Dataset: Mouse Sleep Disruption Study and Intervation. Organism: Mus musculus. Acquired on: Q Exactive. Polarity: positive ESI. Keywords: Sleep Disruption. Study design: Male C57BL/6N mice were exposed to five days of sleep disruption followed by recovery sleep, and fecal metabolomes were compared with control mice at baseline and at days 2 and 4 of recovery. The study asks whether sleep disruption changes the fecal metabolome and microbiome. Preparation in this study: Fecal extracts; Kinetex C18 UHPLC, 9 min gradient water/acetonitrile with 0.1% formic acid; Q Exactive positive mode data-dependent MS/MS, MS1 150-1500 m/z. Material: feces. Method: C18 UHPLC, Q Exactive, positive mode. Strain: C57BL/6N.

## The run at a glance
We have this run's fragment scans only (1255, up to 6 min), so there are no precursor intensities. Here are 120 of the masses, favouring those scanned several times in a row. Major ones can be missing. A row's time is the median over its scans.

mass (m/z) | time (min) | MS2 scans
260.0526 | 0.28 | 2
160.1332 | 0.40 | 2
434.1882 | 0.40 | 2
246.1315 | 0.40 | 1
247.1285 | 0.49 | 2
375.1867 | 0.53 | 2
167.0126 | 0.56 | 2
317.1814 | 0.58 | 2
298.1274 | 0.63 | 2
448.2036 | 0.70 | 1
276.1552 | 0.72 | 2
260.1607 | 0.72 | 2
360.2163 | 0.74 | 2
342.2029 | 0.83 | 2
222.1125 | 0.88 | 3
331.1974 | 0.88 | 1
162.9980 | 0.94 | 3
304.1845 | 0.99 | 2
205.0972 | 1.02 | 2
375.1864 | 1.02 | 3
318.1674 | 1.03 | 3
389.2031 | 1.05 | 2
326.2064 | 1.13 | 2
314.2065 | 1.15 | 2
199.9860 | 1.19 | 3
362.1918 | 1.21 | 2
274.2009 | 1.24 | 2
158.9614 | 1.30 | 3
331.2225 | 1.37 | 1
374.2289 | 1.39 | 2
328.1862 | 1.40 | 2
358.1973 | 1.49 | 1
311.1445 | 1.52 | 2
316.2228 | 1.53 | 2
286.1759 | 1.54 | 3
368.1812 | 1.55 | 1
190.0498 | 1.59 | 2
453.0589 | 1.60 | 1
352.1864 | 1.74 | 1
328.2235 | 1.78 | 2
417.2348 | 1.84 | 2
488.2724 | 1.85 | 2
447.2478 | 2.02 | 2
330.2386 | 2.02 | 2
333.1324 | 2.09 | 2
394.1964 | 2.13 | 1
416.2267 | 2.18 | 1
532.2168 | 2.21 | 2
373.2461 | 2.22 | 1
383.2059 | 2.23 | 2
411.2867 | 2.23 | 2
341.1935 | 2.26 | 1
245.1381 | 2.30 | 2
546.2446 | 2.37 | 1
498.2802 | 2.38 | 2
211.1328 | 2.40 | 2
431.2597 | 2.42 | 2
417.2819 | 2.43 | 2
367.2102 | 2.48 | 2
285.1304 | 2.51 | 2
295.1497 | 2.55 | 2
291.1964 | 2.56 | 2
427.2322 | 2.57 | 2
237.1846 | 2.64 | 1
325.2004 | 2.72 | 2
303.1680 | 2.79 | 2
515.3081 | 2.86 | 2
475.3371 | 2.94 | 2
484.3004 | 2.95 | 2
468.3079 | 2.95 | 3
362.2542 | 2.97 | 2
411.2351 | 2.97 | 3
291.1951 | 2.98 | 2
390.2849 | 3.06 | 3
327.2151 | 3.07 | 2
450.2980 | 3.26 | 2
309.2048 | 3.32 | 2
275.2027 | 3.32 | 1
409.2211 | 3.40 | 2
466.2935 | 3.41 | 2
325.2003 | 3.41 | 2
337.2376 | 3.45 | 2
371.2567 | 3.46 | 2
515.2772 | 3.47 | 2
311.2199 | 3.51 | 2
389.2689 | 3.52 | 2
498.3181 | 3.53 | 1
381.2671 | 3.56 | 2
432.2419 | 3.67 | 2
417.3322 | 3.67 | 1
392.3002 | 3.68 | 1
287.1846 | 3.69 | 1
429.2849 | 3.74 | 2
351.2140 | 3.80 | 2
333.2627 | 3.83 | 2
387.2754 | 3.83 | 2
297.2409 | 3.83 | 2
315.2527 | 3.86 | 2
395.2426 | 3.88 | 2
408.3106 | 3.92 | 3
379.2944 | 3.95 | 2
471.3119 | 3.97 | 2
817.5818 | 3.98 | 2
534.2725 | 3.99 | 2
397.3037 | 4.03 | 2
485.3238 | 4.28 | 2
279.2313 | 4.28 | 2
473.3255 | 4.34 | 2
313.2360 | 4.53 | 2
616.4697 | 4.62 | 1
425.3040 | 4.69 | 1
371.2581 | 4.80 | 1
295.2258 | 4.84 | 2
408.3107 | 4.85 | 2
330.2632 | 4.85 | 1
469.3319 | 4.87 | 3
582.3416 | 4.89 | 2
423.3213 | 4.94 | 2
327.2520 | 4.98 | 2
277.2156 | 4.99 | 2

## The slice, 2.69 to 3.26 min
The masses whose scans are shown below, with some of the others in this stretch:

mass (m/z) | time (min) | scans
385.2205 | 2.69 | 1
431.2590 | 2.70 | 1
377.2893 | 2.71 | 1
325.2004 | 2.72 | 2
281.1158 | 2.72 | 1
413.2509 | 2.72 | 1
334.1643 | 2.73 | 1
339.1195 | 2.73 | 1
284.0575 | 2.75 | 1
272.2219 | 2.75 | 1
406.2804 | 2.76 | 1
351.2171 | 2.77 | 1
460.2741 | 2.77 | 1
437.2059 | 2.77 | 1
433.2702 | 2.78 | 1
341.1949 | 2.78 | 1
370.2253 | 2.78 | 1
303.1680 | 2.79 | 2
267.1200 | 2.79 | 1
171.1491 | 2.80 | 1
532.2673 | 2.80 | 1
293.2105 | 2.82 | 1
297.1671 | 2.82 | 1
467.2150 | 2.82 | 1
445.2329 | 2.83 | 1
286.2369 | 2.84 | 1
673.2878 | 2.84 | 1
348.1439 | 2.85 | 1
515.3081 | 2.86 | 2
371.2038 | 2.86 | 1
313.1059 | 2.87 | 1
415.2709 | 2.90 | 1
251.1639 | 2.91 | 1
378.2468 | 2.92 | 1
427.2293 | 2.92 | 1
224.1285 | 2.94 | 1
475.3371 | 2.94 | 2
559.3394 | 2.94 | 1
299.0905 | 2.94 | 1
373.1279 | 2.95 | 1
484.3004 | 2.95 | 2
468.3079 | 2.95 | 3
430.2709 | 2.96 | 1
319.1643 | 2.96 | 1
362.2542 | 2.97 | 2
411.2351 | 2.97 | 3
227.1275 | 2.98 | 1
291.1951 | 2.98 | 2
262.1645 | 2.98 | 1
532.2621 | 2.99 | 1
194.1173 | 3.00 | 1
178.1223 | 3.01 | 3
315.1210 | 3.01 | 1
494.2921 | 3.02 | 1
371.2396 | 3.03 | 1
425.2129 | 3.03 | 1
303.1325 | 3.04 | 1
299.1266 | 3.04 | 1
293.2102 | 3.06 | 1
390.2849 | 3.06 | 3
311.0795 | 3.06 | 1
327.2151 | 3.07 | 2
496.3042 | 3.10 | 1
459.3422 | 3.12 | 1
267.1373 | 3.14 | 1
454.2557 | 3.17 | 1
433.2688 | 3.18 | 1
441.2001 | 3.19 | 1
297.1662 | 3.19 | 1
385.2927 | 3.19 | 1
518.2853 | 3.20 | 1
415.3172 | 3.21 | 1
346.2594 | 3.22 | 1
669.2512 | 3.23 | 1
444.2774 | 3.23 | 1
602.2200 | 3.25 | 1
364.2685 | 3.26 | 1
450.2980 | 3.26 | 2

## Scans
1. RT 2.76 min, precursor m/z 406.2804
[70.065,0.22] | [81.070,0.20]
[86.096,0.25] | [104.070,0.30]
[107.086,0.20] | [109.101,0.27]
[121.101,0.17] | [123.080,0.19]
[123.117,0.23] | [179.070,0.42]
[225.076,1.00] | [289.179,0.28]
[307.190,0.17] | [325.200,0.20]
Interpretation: Low-mass fragments fit 123.117 C9H15+, 109.101 C8H13+, 107.086 C8H11+, 104.070 C4H10NO2+, 86.096 C5H12N+, 81.070 C6H9+, 70.065 C4H8N+. Often a marker: 86.096 (leucine or isoleucine immonium), 70.065 (proline immonium); isomers are possible.

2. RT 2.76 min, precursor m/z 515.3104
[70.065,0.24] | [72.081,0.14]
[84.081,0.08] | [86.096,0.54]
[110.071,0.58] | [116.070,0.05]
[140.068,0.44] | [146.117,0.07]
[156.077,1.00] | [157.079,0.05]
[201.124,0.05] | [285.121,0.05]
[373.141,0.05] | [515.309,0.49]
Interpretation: Low-mass fragments fit 116.070 C5H10NO2+, 86.096 C5H12N+, 84.081 C5H10N+, 72.081 C4H10N+, 70.065 C4H8N+. Often a marker: 86.096 (leucine or isoleucine immonium), 70.065 (proline immonium); isomers are possible.

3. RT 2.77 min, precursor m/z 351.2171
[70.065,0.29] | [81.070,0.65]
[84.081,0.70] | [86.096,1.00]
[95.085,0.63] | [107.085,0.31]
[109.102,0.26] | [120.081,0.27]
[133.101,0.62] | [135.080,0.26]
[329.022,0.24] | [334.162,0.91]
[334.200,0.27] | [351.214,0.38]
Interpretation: Low-mass fragments fit 133.101 C10H13+, 120.081 C8H10N+, 109.102 C8H13+, 107.085 C8H11+, 95.085 C7H11+, 86.096 C5H12N+, 84.081 C5H10N+, 81.070 C6H9+, 70.065 C4H8N+. Often a marker: 120.081 (phenylalanine immonium), 86.096 (leucine or isoleucine immonium), 84.081 (lysine or pipecolate immonium); isomers are possible.

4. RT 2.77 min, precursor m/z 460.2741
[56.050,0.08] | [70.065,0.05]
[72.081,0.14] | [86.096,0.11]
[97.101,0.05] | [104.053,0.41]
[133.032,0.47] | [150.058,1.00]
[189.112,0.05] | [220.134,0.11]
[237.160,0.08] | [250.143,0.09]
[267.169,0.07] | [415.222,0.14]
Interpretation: Ion formula probably C23H42NO6S+. This scan alone may not settle the call.
Annotated peaks: 56.050 C3H6N+ | 70.065 C4H8N+ | 72.081 C4H10N+ | 86.096 C5H12N+ | 97.101 C7H13+ | 104.053 C4H10NS+ | 133.032 C5H9O2S+ | 150.058 C5H12NO2S+ | 189.112 C9H17O4+ | 220.134 C13H18NO2+ | 250.143 C14H20NO3+

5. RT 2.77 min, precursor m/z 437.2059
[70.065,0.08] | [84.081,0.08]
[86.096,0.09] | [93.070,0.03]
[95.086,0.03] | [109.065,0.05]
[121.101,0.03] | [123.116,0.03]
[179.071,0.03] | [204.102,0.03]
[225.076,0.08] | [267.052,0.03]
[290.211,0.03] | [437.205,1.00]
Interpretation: Ion formula probably C23H30N2NaO5+. This ion alone may not settle the call.
Annotated peaks: 70.065 C4H8N+ | 84.081 C5H10N+ | 86.096 C5H12N+ | 93.070 C7H9+ | 95.086 C7H11+ | 109.065 C7H9O+ | 123.116 C9H15+ | 179.071 C10H11O3+ | 204.102 C12H14NO2+ | 225.076 C11H13O5+ | 267.052 C13H10NNaO4+• | 290.211 C18H28NO2+ | 437.205 C23H30N2NaO5+ (precursor)

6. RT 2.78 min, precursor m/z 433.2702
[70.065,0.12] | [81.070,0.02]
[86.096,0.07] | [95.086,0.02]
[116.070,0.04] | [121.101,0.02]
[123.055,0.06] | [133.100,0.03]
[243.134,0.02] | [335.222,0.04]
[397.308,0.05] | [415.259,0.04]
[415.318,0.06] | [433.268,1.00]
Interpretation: Ion formula probably C24H37N2O5+. This scan alone may not settle the call.
Annotated peaks: 70.065 C4H8N+ | 81.070 C6H9+ | 86.096 C5H12N+ | 95.086 C7H11+ | 116.070 C5H10NO2+ | 123.055 C6H7N2O+ | 133.100 C10H13+ | 243.134 C11H19N2O4+ | 335.222 C20H31O4+ (C4H6N2O lost) | 415.259 C24H35N2O4+ (H2O lost) | 433.268 C24H37N2O5+ (precursor)

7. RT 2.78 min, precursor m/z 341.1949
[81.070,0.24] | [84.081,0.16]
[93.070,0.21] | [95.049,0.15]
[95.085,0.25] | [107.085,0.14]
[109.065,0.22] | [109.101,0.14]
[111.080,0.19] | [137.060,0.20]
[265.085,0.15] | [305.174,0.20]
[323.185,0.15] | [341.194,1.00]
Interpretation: Losses from the precursor: H2O to 323.185, 2 H2O to 305.174. Low-mass fragments fit 109.101 C8H13+, 107.085 C8H11+, 95.085 C7H11+, 93.070 C7H9+, 84.081 C5H10N+, 81.070 C6H9+. Often a marker: 84.081 (lysine or pipecolate immonium); isomers are possible. Tentative formulas, best first: C19H25N4O2+, score 0.25.

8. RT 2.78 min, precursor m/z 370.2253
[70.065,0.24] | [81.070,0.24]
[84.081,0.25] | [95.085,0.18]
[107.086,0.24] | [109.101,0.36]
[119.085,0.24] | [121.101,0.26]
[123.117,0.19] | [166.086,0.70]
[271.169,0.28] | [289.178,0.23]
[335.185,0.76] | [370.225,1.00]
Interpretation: Low-mass fragments fit 123.117 C9H15+, 119.085 C9H11+, 109.101 C8H13+, 107.086 C8H11+, 95.085 C7H11+, 84.081 C5H10N+, 81.070 C6H9+, 70.065 C4H8N+. Often a marker: 84.081 (lysine or pipecolate immonium), 70.065 (proline immonium); isomers are possible.

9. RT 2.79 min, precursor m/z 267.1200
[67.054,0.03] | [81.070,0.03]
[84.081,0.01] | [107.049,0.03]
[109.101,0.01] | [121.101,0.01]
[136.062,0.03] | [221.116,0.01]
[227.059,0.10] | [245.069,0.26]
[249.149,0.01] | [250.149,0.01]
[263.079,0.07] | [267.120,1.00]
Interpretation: Ion formula probably C12H20NaO5+. This ion alone may not settle the call.

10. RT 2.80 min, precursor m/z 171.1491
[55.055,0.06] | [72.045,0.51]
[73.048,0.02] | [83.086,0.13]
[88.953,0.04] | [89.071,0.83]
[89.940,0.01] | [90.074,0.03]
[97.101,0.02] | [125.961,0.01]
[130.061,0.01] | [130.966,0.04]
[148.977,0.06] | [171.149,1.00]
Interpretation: Likely formula C9H18N2O ([M+H]+, ion C9H19N2O+).
Ranked candidates for C9H18N2O [M+H]+: 0.28 3-Cyclohexyl-1,1-dimethylurea, CN(C)C(=O)NC1CCCCC1 | 0.72 something else
Annotated peaks: 55.055 C4H7+ | 72.045 C3H6NO+ (C6H13N lost) | 83.086 C6H11+ (C3H8N2O lost) | 89.071 C3H9N2O+ (C6H10 lost) | 171.149 C9H19N2O+ (precursor)

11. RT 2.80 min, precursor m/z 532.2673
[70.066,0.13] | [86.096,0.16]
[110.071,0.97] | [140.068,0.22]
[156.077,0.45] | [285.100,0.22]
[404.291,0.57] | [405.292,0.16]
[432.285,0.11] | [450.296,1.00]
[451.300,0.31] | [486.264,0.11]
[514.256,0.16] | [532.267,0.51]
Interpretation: Losses from the precursor: H2O to 514.256, CH2O2 to 486.264. Low-mass fragments fit 86.096 C5H12N+, 70.066 C4H8N+. Often a marker: 86.096 (leucine or isoleucine immonium); isomers are possible.

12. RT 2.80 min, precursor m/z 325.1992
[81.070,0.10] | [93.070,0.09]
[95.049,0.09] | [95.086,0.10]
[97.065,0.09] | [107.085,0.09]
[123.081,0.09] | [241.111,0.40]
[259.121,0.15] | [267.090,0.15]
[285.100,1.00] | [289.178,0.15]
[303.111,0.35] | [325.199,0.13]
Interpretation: Ion formula probably C18H29O5+. This scan alone may not settle the call. Much of the strong signal is not assigned to this ion.

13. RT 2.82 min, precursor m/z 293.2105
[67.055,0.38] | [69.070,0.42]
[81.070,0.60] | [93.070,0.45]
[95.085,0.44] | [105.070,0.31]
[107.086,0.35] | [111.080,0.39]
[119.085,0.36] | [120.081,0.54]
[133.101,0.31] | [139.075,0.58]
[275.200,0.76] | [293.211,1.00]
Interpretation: Precursor ion composition C18H29O3+; no structure assigned.
Annotated peaks: 67.055 C5H7+ | 69.070 C5H9+ | 81.070 C6H9+ | 93.070 C7H9+ | 95.085 C7H11+ | 105.070 C8H9+ | 107.086 C8H11+ | 111.080 C7H11O+ | 119.085 C9H11+ | 133.101 C10H13+ | 139.075 C8H11O2+ | 275.200 C18H27O2+ (H2O lost) | 293.211 C18H29O3+ (precursor)

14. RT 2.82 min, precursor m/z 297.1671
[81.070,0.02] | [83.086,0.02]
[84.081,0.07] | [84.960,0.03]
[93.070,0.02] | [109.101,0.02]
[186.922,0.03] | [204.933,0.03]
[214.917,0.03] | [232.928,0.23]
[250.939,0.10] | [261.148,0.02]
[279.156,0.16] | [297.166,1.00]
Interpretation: Losses from the precursor: H2O to 279.156. Low-mass fragments fit 109.101 C8H13+, 93.070 C7H9+, 84.081 C5H10N+, 83.086 C6H11+, 81.070 C6H9+. Often a marker: 84.081 (lysine or pipecolate immonium); isomers are possible.

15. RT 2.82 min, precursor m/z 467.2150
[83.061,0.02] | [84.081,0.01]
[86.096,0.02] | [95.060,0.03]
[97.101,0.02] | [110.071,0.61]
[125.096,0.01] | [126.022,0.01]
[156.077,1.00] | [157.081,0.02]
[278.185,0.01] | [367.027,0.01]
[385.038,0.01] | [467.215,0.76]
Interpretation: Composition C24H32N2NaO6+; not identified further. This ion alone may not settle the call.

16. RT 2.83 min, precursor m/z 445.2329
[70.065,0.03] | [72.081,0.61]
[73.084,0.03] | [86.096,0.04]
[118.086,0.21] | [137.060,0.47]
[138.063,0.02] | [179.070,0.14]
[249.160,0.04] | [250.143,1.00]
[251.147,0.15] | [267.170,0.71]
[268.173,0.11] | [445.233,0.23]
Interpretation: [M+H]+ of C24H32N2O6; best candidate, uncertain: JBIR-94, COc1cc(CCC(=O)NCCCCNC(=O)CCc2ccc(O)c(OC)c2)ccc1O. Likely class: Phenols.
Ranked candidates for C24H32N2O6 [M+H]+: 0.70 JBIR-94, COc1cc(CCC(=O)NCCCCNC(=O)CCc2ccc(O)c(OC)c2)ccc1O | 0.30 something else
Annotated peaks: 72.081 C4H10N+ | 118.086 C5H12NO2+ | 137.060 C8H9O2+ | 179.070 C10H11O3+ | 249.160 C14H21N2O2+ | 250.143 C14H20NO3+ | 267.170 C14H23N2O3+ | 445.233 C24H33N2O6+ (precursor)

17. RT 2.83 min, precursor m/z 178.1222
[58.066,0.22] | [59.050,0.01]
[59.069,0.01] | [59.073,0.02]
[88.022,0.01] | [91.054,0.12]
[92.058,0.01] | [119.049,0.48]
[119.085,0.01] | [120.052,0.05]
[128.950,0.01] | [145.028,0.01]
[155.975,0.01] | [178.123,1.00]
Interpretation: Composition C11H16NO+; not identified further. Likely class: Benzene and substituted derivatives.
Ranked candidates for C11H16NO [M]+: 0.34 (3-formylphenyl)methyl-trimethylazanium, C[N+](C)(C)Cc1cccc(C=O)c1 | 0.27 (2-formylphenyl)methyl-trimethylazanium, C[N+](C)(C)Cc1ccccc1C=O | 0.16 trimethyl(phenacyl)azanium, C[N+](C)(C)CC(=O)c1ccccc1 | 0.04 (4-formylphenyl)methyl-trimethylazanium, C[N+](C)(C)Cc1ccc(C=O)cc1 | 0.19 something else
Annotated peaks: 58.066 C3H8N+ | 91.054 C7H7+ (C4H9NO lost) | 119.049 C8H7O+ (C3H9N lost) | 178.123 C11H16NO+ (precursor)

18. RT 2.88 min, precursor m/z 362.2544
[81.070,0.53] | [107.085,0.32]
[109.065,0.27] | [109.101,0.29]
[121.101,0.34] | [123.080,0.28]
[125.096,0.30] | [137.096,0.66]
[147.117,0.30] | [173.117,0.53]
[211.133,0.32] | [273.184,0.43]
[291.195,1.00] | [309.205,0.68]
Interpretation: Composition C18H36NO6+; not identified further.
Annotated peaks: 81.070 C6H9+ | 107.085 C8H11+ | 109.065 C7H9O+ | 109.101 C8H13+ | 123.080 C8H11O+ | 125.096 C8H13O+ | 137.096 C9H13O+ | 147.117 C11H15+ | 173.117 C9H17O3+ | 273.184 C18H25O2+ | 291.195 C18H27O3+ | 309.205 C18H29O4+ (2 H2O + NH3 lost)

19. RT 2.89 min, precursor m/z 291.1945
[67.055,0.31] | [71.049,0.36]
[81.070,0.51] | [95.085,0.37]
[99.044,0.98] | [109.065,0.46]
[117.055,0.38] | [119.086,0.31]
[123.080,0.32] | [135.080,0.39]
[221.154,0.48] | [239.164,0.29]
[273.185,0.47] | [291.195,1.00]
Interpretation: Composition C18H27O3+; not identified further.
Annotated peaks: 67.055 C5H7+ | 71.049 C4H7O+ | 81.070 C6H9+ | 95.085 C7H11+ | 99.044 C5H7O2+ | 109.065 C7H9O+ | 117.055 C5H9O3+ | 119.086 C9H11+ | 123.080 C8H11O+ | 135.080 C9H11O+ | 221.154 C14H21O2+ (C4H6O lost) | 239.164 C14H23O3+ (C4H4 lost) | 273.185 C18H25O2+ (H2O lost) | 291.195 C18H27O3+ (precursor)

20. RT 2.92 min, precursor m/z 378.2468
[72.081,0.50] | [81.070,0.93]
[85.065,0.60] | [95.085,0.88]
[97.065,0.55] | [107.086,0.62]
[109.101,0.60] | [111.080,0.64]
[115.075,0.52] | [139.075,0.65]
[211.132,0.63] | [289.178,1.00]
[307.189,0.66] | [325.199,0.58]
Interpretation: Ion formula probably C18H36NO7+.
Annotated peaks: 81.070 C6H9+ | 85.065 C5H9O+ | 95.085 C7H11+ | 97.065 C6H9O+ | 107.086 C8H11+ | 109.101 C8H13+ | 111.080 C7H11O+ | 115.075 C6H11O2+ | 139.075 C8H11O2+ | 289.178 C18H25O3+ | 307.189 C18H27O4+ | 325.199 C18H29O5+ (2 H2O + NH3 lost)

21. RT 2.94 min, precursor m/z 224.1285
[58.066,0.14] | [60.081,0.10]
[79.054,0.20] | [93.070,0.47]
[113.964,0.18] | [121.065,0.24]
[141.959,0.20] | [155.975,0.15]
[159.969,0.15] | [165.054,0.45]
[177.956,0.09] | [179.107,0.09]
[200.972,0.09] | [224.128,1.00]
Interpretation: Composition C12H18NO3+; not identified further.
Annotated peaks: 58.066 C3H8N+ | 60.081 C3H10N+ | 79.054 C6H7+ | 93.070 C7H9+ | 121.065 C8H9O+ | 165.054 C9H9O3+ (C3H9N lost) | 179.107 C11H15O2+ (CH3NO lost) | 224.128 C12H18NO3+ (precursor)

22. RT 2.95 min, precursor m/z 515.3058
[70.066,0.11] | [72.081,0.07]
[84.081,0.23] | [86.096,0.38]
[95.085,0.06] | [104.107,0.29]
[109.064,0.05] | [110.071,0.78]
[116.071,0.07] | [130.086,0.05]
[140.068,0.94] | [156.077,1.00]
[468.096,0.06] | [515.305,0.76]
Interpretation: Low-mass fragments fit 116.071 C5H10NO2+, 104.107 C5H14NO+, 95.085 C7H11+, 86.096 C5H12N+, 84.081 C5H10N+, 72.081 C4H10N+, 70.066 C4H8N+. Often a marker: 104.107 (choline), 86.096 (leucine or isoleucine immonium), 84.081 (lysine or pipecolate immonium); isomers are possible.

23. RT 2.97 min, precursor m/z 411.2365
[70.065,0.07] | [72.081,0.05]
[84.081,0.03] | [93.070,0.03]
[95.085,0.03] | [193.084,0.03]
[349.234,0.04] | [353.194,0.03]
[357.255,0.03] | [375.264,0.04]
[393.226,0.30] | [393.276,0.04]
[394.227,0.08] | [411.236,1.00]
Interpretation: Losses from the precursor: H2O to 393.226. Low-mass fragments fit 95.085 C7H11+, 93.070 C7H9+, 84.081 C5H10N+, 72.081 C4H10N+, 70.065 C4H8N+. Often a marker: 70.065 (proline immonium); isomers are possible. Tentative formulas, best first: C21H32N4NaO3+, score 0.10.

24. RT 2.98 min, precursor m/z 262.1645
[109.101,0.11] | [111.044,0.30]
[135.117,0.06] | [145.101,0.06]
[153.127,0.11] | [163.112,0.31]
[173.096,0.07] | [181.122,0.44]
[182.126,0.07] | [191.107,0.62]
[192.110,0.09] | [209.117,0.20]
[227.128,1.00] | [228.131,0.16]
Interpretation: Likely formula C12H20O5 ([M+NH4]+, ion C12H24NO5+).
Annotated peaks: 109.101 C8H13+ | 111.044 C6H7O2+ | 135.117 C10H15+ | 145.101 C11H13+ | 153.127 C10H17O+ | 163.112 C11H15O+ | 173.096 C12H13O+ | 181.122 C11H17O2+ | 191.107 C12H15O2+ | 209.117 C12H17O3+ (2 H2O + NH3 lost) | 227.128 C12H19O4+ (H2O + NH3 lost)

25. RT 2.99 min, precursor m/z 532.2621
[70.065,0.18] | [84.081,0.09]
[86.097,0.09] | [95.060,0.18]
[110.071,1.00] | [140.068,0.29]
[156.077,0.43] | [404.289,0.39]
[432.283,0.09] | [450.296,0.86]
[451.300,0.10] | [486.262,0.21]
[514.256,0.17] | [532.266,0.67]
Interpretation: Low-mass fragments fit 95.060 C5H7N2+, 86.097 C5H12N+, 84.081 C5H10N+, 70.065 C4H8N+. Often a marker: 70.065 (proline immonium); isomers are possible.

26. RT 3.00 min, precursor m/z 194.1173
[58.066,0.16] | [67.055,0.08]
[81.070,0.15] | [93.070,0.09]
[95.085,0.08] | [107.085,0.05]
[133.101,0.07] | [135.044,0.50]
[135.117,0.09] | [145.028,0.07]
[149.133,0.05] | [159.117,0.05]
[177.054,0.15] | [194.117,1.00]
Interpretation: Composition C11H16NO2+; not identified further.
Ranked candidates for C11H16NO2 [M]+: 0.15 (4-carboxyphenyl)methyl-trimethylazanium, C[N+](C)(C)Cc1ccc(C(=O)O)cc1 | 0.85 something else
Annotated peaks: 58.066 C3H8N+ | 67.055 C5H7+ | 81.070 C6H9+ | 93.070 C7H9+ | 95.085 C7H11+ (C4H5NO2 lost) | 107.085 C8H11+ (C3H5NO2 lost) | 133.101 C10H13+ (CH3NO2 lost) | 135.044 C8H7O2+ (C3H9N lost) | 135.117 C10H15+ (CHNO2 lost) | 194.117 C11H16NO2+ (precursor)

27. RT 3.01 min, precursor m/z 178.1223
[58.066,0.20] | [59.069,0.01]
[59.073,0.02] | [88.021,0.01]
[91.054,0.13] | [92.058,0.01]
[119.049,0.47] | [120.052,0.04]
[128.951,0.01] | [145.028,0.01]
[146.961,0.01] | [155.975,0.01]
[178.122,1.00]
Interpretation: Composition C11H16NO+; not identified further. Likely class: Benzene and substituted derivatives.
Ranked candidates for C11H16NO [M]+: 0.34 (3-formylphenyl)methyl-trimethylazanium, C[N+](C)(C)Cc1cccc(C=O)c1 | 0.27 (2-formylphenyl)methyl-trimethylazanium, C[N+](C)(C)Cc1ccccc1C=O | 0.16 trimethyl(phenacyl)azanium, C[N+](C)(C)CC(=O)c1ccccc1 | 0.04 (4-formylphenyl)methyl-trimethylazanium, C[N+](C)(C)Cc1ccc(C=O)cc1 | 0.19 something else
Annotated peaks: 58.066 C3H8N+ | 91.054 C7H7+ (C4H9NO lost) | 119.049 C8H7O+ (C3H9N lost) | 178.122 C11H16NO+ (precursor)

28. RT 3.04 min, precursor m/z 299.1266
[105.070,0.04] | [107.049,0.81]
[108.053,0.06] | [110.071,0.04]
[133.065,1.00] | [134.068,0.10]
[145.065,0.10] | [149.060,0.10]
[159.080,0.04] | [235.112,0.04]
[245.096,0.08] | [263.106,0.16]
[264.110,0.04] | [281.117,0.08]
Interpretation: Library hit: Enterolactone; C18H18O4; [M+H]+; O=C1OCC(Cc2cccc(O)c2)C1Cc1cccc(O)c1. Class: Lignans, neolignans and related compounds > Furanoid lignans.
Annotated peaks: 105.070 C8H9+ | 107.049 C7H7O+ | 133.065 C9H9O+ | 145.065 C10H9O+ | 149.060 C9H9O2+ | 159.080 C11H11O+ | 235.112 C17H15O+ (CH2O2 + H2O lost) | 245.096 C18H13O+ (3 H2O lost) | 263.106 C18H15O2+ (2 H2O lost) | 281.117 C18H17O3+ (H2O lost)

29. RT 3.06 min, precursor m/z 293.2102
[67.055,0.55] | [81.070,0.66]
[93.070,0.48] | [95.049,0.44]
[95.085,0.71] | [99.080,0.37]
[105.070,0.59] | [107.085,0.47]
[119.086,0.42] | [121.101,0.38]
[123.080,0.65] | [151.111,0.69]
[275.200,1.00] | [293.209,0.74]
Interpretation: Composition C18H29O3+; not identified further. Likely class: Fatty Acyls.
Annotated peaks: 67.055 C5H7+ | 81.070 C6H9+ | 93.070 C7H9+ | 95.049 C6H7O+ | 95.085 C7H11+ | 99.080 C6H11O+ | 105.070 C8H9+ | 107.085 C8H11+ | 119.086 C9H11+ | 123.080 C8H11O+ | 151.111 C10H15O+ | 275.200 C18H27O2+ (H2O lost) | 293.209 C18H29O3+ (precursor)

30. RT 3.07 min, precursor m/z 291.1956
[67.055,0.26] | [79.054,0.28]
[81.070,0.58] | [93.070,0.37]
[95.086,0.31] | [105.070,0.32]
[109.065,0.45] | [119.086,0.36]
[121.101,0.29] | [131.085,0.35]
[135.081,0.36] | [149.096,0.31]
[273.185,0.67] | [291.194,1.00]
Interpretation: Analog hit: FA 18:3;O2 | [M+H-H2O]+ | delta -2.0157 | -H2. That gives C18H27O3+. The scaffold is a hypothesis.
Annotated peaks: 67.055 C5H7+ | 79.054 C6H7+ | 81.070 C6H9+ | 93.070 C7H9+ | 95.086 C7H11+ | 105.070 C8H9+ | 109.065 C7H9O+ | 119.086 C9H11+ | 131.085 C10H11+ | 135.081 C9H11O+ | 149.096 C10H13O+ | 273.185 C18H25O2+ (H2O lost) | 291.194 C18H27O3+ (precursor)

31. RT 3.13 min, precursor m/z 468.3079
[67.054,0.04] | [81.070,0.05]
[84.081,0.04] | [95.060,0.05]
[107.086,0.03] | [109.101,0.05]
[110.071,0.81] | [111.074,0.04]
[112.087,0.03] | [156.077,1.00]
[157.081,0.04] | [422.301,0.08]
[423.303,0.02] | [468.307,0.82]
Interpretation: Likely formula C24H41N3O6 ([M+H]+, ion C24H42N3O6+). Likely class: Carboxylic acids and derivatives.
Annotated peaks: 81.070 C6H9+ | 95.060 C5H7N2+ | 109.101 C8H13+ | 110.071 C5H8N3+ | 156.077 C6H10N3O2+ | 422.301 C23H40N3O4+ (CH2O2 lost) | 468.307 C24H42N3O6+ (precursor)

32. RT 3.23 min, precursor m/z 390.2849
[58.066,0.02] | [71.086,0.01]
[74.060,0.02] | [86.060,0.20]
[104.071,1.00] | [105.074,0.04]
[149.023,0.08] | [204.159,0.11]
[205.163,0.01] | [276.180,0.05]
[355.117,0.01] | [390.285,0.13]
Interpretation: Tentative formulas, best first: C20H40NO6+, score 0.81. Assuming C20H40NO6+: assigned ions: 276.180 C13H26NO5+, 204.159 C10H22NO3+, 149.023 C8H5O3+, 104.071 C4H10NO2+, 86.060 C4H8NO+.

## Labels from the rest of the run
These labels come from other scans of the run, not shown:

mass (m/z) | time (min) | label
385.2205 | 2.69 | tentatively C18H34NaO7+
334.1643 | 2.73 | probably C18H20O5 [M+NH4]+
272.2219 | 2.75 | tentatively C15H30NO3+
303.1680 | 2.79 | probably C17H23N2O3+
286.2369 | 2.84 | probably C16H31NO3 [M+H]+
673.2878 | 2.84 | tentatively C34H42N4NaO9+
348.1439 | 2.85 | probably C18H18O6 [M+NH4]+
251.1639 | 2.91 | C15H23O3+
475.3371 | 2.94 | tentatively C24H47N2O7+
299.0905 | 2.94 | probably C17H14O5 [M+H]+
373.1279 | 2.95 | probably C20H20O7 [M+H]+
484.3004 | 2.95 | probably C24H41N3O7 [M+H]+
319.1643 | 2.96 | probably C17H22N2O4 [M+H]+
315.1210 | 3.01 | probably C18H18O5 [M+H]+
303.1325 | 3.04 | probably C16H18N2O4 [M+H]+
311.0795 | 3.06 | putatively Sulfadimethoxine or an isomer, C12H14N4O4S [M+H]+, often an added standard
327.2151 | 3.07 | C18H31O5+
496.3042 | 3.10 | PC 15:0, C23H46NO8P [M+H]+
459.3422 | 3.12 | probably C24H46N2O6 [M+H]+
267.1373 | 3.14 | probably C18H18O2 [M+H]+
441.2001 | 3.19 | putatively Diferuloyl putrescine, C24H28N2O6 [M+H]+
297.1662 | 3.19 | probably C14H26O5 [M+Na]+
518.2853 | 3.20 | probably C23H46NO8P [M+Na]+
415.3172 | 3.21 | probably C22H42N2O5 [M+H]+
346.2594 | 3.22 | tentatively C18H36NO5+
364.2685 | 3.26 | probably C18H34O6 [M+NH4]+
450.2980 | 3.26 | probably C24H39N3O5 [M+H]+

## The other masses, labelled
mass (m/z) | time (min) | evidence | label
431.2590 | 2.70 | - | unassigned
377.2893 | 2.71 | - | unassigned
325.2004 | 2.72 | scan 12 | tentatively C18H29O5+ (the spectrum may be mixed)
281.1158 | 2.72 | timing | probably [M+H-2H2O]+ of the molecule that gives 334.1643 (C18H20O5)
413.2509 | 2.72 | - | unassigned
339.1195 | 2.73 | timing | probably [M+Na]+ of the molecule that gives 334.1643 (C18H20O5)
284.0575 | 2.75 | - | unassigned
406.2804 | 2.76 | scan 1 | unassigned
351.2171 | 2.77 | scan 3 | unassigned
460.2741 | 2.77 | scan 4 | tentatively C23H42NO6S+
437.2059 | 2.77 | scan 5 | tentatively C23H30N2NaO5+
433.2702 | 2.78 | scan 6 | tentatively C24H37N2O5+
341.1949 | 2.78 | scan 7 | unassigned
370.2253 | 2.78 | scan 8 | unassigned
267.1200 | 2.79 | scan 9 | tentatively C12H20NaO5+
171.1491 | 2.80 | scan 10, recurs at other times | probably C9H18N2O [M+H]+ (perhaps background, or a peak's tail)
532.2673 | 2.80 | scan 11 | unassigned
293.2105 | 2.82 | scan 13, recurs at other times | C18H29O3+ (perhaps background, or a peak's tail)
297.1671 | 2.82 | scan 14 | unassigned
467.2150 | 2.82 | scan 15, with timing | probably [M+Na]+ of the molecule that gives 445.2329 (tentatively JBIR-94)
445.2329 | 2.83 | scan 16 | tentatively JBIR-94, C24H32N2O6 [M+H]+
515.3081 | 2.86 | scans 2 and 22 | unassigned
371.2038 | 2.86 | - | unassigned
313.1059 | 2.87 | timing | probably [M+H-H2O]+ of the molecule that gives 348.1439 (C18H18O6)
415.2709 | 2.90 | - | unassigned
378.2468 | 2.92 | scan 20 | tentatively C18H36NO7+
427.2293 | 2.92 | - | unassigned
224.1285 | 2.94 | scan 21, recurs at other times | C12H18NO3+ (perhaps background, or a peak's tail)
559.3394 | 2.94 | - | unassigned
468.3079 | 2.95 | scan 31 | probably C24H41N3O6 [M+H]+
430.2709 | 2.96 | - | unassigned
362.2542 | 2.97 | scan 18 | C18H36NO6+
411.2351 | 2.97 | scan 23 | unassigned
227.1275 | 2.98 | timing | probably [M+H-H2O]+ of the molecule that gives 262.1645 (C12H20O5)
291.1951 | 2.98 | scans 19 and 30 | C18H27O3+
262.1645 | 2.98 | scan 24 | probably C12H20O5 [M+NH4]+
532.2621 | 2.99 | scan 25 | unassigned
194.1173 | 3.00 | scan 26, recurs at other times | C11H16NO2+ (perhaps background, or a peak's tail)
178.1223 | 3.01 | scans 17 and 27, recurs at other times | C11H16NO+ (perhaps background, or a peak's tail)
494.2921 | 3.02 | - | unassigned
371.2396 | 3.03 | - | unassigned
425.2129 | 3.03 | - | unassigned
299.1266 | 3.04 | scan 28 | putatively Enterolactone, C18H18O4 [M+H]+
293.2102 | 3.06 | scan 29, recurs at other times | C18H29O3+ (perhaps background, or a peak's tail)
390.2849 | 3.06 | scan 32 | unassigned
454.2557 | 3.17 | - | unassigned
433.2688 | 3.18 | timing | probably [M+H-NH3]+ of the molecule that gives 450.2980 (C24H39N3O5)
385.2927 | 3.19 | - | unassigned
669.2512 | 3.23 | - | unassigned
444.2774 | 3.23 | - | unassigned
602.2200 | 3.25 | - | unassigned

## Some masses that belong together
- At 2.73 min, 3 masses probably come from one molecule, C18H20O5: 334.1643 [M+NH4]+, 339.1195 [M+Na]+ and 281.1158 [M+H-2H2O]+.
- At 2.83 min, 2 masses probably come from one molecule, tentatively JBIR-94 (C24H32N2O6): 445.2329 [M+H]+ and 467.2150 [M+Na]+.
- At 2.85 min, 2 masses probably come from one molecule, C18H18O6: 348.1439 [M+NH4]+ and 313.1059 [M+H-H2O]+.
- At 2.98 min, 2 masses probably come from one molecule, C12H20O5: 262.1645 [M+NH4]+ and 227.1275 [M+H-H2O]+.
- At 3.26 min, 2 masses probably come from one molecule, C24H39N3O5: 450.2980 [M+H]+ and 433.2688 [M+H-NH3]+.